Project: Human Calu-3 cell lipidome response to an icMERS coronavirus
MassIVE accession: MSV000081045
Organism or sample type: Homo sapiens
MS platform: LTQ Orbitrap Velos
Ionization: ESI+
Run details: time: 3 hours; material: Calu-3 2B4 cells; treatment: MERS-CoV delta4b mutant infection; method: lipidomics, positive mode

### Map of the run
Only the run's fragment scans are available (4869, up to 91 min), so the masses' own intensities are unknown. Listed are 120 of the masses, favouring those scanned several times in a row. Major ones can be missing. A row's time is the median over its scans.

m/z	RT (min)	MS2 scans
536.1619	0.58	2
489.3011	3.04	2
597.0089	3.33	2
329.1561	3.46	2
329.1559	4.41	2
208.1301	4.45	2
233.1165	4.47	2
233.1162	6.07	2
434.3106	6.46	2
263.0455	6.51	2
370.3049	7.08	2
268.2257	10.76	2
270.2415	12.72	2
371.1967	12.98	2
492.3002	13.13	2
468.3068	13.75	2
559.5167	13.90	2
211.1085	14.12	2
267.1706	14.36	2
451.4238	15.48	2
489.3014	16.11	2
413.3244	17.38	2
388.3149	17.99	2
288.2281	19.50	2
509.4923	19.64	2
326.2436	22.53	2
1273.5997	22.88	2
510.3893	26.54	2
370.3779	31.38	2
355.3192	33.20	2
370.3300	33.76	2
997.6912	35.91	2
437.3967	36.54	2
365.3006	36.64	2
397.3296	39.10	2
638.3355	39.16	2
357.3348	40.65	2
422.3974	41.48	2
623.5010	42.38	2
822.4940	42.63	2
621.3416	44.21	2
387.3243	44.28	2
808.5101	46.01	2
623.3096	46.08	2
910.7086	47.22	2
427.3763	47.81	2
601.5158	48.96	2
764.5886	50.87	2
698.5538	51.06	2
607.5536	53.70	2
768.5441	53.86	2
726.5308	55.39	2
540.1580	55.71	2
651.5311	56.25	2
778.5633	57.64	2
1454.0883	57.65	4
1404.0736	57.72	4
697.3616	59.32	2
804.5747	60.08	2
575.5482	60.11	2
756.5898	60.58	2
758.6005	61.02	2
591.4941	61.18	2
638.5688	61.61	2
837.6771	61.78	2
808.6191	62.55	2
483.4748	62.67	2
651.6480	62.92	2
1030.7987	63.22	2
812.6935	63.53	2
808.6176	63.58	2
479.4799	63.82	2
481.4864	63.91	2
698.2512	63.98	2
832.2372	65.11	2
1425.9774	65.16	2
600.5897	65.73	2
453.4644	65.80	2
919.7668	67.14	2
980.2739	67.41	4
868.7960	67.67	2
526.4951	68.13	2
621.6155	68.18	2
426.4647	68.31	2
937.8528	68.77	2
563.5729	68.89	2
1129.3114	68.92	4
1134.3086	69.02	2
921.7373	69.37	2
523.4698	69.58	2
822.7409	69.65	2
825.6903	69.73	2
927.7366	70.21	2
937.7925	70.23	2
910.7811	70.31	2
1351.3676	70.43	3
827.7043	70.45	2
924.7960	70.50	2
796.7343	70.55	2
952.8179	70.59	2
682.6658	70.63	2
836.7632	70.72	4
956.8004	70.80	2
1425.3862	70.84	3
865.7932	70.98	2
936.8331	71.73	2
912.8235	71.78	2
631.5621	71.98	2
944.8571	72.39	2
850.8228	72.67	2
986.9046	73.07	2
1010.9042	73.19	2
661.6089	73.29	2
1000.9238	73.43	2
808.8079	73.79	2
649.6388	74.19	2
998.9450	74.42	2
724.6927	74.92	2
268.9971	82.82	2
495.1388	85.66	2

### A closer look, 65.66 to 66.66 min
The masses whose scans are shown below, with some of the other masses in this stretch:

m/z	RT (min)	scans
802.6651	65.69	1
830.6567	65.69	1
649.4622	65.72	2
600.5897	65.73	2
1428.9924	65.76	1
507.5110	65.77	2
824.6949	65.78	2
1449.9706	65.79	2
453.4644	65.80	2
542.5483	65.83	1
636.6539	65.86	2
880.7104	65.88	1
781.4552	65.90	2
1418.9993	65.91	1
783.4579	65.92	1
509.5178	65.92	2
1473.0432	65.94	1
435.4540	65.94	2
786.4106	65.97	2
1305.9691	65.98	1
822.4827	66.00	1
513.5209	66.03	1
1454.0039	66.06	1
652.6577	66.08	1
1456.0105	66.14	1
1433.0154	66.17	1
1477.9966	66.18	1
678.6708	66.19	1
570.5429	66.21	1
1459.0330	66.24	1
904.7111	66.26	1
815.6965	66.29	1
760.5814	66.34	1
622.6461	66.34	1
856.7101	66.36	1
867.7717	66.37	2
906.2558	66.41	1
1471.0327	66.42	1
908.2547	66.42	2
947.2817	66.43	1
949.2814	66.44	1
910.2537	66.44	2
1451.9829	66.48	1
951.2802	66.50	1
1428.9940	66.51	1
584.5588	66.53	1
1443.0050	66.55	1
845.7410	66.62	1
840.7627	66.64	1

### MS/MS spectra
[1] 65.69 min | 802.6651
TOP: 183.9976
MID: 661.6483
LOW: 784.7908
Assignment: Composition C46H93NO7P+; not identified further. This scan alone may not settle the call. Much of the strong signal is not assigned to this ion.

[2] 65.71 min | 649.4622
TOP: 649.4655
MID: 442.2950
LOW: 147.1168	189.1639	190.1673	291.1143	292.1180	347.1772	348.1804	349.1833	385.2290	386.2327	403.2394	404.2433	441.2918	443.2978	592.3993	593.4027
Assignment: Ion formula probably C42H64O3P+. The selected precursor is its M+2 isotope peak.

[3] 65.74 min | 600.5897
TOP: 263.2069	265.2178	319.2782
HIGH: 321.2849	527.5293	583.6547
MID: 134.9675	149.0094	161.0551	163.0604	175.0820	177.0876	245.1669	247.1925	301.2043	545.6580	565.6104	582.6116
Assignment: Ion formula probably C37H78NO4+. This scan alone may not settle the call.

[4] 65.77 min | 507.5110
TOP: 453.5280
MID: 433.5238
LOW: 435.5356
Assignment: Ion formula probably C34H67O2+. This scan alone may not settle the call. Much of the strong signal is not assigned to this ion.

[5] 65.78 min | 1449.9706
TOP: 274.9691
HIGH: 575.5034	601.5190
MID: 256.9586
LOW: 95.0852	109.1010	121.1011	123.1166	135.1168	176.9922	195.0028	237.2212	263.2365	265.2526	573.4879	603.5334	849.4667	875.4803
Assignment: Ion formula probably C79H144NaO17P2+.
Assigned peaks: 95.0852 C7H11+; 256.9586 C3H8NaO8P2+; 265.2526 C18H33O+; 274.9691 C3H10NaO9P2+

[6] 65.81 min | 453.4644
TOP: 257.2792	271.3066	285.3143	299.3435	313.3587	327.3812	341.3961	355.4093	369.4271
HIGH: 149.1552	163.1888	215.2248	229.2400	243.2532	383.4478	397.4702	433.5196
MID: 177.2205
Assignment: Ion formula probably C30H61O2+. Much of the strong signal is not assigned to this ion.

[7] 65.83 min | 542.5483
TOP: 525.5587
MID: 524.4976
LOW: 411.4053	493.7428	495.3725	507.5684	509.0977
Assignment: Ion formula probably C34H72NO3+. This scan alone may not settle the call. Much of the strong signal is not assigned to this ion.

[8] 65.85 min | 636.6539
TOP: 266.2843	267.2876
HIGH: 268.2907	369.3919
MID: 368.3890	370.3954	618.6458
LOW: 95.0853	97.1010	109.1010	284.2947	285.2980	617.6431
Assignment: Ion formula probably C42H84NO2+. The selected precursor is its M+2 isotope peak.

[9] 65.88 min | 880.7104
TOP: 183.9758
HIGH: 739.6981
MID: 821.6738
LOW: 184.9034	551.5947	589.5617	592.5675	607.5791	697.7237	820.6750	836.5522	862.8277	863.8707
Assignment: Ion formula probably C52H99NO7P+.
Assigned peaks: 739.6981 C50H91O3+; 821.6738 C50H94O6P+ (loss of C2H5NO)

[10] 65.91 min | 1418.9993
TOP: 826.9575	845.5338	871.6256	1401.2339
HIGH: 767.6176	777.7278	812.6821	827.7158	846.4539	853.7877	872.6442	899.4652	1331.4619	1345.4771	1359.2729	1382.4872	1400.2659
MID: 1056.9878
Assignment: Ion formula probably C77H146NO17P2+. Much of the strong signal is not assigned to this ion.

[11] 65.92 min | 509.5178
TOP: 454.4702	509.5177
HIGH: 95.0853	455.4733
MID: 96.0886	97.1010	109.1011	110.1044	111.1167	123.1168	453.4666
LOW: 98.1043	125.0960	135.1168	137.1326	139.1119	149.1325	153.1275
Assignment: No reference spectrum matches. No confident formula. By mass alone: 153.1275 C10H17O+, 149.1325 C11H17+, 139.1119 C9H15O+, 137.1326 C10H17+, 135.1168 C10H15+, 125.0960 C8H13O+, 123.1168 C9H15+, 111.1167 C8H15+, 109.1011 C8H13+, 97.1010 C7H13+, 95.0853 C7H11+.

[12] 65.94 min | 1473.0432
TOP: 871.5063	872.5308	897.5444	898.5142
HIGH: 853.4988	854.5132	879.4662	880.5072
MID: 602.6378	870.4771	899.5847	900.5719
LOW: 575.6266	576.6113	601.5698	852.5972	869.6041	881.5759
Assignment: Ion formula probably C81H152NO17P2+. This scan alone may not settle the call. Much of the strong signal is not assigned to this ion.

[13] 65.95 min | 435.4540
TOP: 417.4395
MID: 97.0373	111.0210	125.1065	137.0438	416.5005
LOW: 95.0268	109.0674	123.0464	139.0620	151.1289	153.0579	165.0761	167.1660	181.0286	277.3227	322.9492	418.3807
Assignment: Composition C30H59O+; not identified further. This scan alone may not settle the call.

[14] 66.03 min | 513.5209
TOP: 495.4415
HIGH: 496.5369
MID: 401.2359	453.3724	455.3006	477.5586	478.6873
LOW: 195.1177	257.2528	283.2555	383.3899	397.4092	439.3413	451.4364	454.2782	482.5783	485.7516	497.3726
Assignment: Likely inorganic or metal-containing ion. This scan alone may not settle the call.

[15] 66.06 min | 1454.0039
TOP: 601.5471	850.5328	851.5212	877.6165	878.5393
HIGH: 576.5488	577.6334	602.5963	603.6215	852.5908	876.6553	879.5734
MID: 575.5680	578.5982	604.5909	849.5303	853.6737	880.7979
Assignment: Ion formula probably C81H147O17P2+. This ion alone may not settle the call. Much of the strong signal is not assigned to this ion.

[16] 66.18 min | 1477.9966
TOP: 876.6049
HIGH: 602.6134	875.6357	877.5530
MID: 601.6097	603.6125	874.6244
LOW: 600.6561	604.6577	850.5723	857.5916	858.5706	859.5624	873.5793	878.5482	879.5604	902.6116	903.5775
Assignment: Ion formula probably C81H148NaO17P2+. This scan alone may not settle the call. Much of the strong signal is not assigned to this ion.

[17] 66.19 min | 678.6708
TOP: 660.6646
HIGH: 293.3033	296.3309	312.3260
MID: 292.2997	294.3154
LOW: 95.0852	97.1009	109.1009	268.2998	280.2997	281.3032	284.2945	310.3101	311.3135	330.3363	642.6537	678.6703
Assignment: Tentatively the lipid Cer 44:1;O2 (C44H87NO3, [M+H]+).
Assigned peaks: 95.0852 C7H11+; 268.2998 C18H38N+; 280.2997 C19H38N+; 284.2945 C18H38NO+; 292.2997 C20H38N+; 294.3154 C20H40N+; 296.3309 C20H42N+; 310.3101 C20H40NO+; 312.3260 C20H42NO+; 642.6537 C44H84NO+ (loss of 2 H2O); 660.6646 C44H86NO2+ (loss of H2O); 678.6703 C44H88NO3+ precursor

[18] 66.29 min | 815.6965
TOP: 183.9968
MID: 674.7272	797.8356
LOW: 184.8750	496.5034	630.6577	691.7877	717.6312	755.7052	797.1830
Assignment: Ion formula probably C47H96N2O6P+. Much of the strong signal is not assigned to this ion.

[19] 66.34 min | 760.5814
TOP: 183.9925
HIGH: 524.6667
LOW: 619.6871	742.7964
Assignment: Ion formula probably C42H83NO8P+.
Assigned peaks: 183.9925 C7H5O4P+•

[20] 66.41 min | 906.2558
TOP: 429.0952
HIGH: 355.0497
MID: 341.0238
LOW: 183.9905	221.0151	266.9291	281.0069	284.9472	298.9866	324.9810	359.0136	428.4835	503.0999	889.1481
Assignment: Likely siloxane background ion.

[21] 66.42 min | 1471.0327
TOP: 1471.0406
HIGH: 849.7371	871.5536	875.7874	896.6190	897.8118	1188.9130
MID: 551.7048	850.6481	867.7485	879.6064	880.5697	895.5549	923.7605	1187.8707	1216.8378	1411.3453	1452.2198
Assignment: Ion formula probably C81H150NO17P2+. Much of the strong signal is not assigned to this ion.

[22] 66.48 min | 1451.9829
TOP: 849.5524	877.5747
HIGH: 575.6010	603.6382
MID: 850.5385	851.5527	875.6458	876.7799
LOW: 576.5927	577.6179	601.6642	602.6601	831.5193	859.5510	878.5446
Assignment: Ion formula probably C79H146NaO17P2+. This scan alone may not settle the call. Much of the strong signal is not assigned to this ion.

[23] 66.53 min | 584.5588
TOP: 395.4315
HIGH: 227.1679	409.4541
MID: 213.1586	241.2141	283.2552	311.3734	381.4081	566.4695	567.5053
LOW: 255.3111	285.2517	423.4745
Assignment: Ion formula probably C36H74NO4+.

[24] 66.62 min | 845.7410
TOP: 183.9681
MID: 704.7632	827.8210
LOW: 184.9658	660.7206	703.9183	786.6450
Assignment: Ion formula probably C49H102N2O6P+. This scan alone may not settle the call.

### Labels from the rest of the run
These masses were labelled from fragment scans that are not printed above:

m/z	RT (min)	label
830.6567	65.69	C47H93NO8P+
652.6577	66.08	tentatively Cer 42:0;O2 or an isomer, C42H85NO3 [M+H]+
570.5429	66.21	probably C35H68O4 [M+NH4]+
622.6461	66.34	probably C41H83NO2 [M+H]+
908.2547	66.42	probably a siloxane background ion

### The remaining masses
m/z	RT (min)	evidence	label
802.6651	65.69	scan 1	probably C46H93NO7P+ (the spectrum may be mixed)
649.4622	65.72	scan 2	perhaps an isotope peak of C42H64O3P+
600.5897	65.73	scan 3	tentatively C37H78NO4+
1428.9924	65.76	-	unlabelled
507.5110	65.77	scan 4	tentatively C34H67O2+ (the spectrum may be mixed)
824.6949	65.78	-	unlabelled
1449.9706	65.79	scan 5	tentatively C79H144NaO17P2+
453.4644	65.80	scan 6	tentatively C30H61O2+ (the spectrum may be mixed)
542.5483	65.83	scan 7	tentatively C34H72NO3+ (the spectrum may be mixed)
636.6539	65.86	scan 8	perhaps an isotope peak of C42H84NO2+
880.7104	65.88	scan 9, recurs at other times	tentatively C52H99NO7P+ (perhaps background, or a peak's tail)
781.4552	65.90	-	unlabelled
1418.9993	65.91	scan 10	tentatively C77H146NO17P2+ (the spectrum may be mixed)
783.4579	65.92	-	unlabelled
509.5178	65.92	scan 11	unlabelled
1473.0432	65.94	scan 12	tentatively C81H152NO17P2+ (the spectrum may be mixed)
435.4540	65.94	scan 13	probably C30H59O+
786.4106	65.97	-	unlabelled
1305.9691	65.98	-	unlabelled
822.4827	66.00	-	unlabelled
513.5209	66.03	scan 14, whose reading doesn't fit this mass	unlabelled
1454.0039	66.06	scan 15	tentatively C81H147O17P2+ (the spectrum may be mixed)
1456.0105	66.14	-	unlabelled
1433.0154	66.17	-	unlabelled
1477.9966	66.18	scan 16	tentatively C81H148NaO17P2+ (the spectrum may be mixed)
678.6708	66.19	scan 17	tentatively Cer 44:1;O2, C44H87NO3 [M+H]+
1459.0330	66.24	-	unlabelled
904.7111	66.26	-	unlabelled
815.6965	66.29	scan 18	tentatively C47H96N2O6P+ (the spectrum may be mixed)
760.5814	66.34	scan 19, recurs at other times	tentatively C42H83NO8P+ (perhaps background, or a peak's tail)
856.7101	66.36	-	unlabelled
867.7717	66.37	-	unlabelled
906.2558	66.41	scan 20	probably a siloxane background ion
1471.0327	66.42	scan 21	tentatively C81H150NO17P2+ (the spectrum may be mixed)
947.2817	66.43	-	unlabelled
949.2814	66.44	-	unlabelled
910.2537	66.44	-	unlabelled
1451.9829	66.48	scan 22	tentatively C79H146NaO17P2+ (the spectrum may be mixed)
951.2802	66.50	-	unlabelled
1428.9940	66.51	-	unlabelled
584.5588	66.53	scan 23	tentatively C36H74NO4+
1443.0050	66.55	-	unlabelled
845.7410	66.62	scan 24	tentatively C49H102N2O6P+
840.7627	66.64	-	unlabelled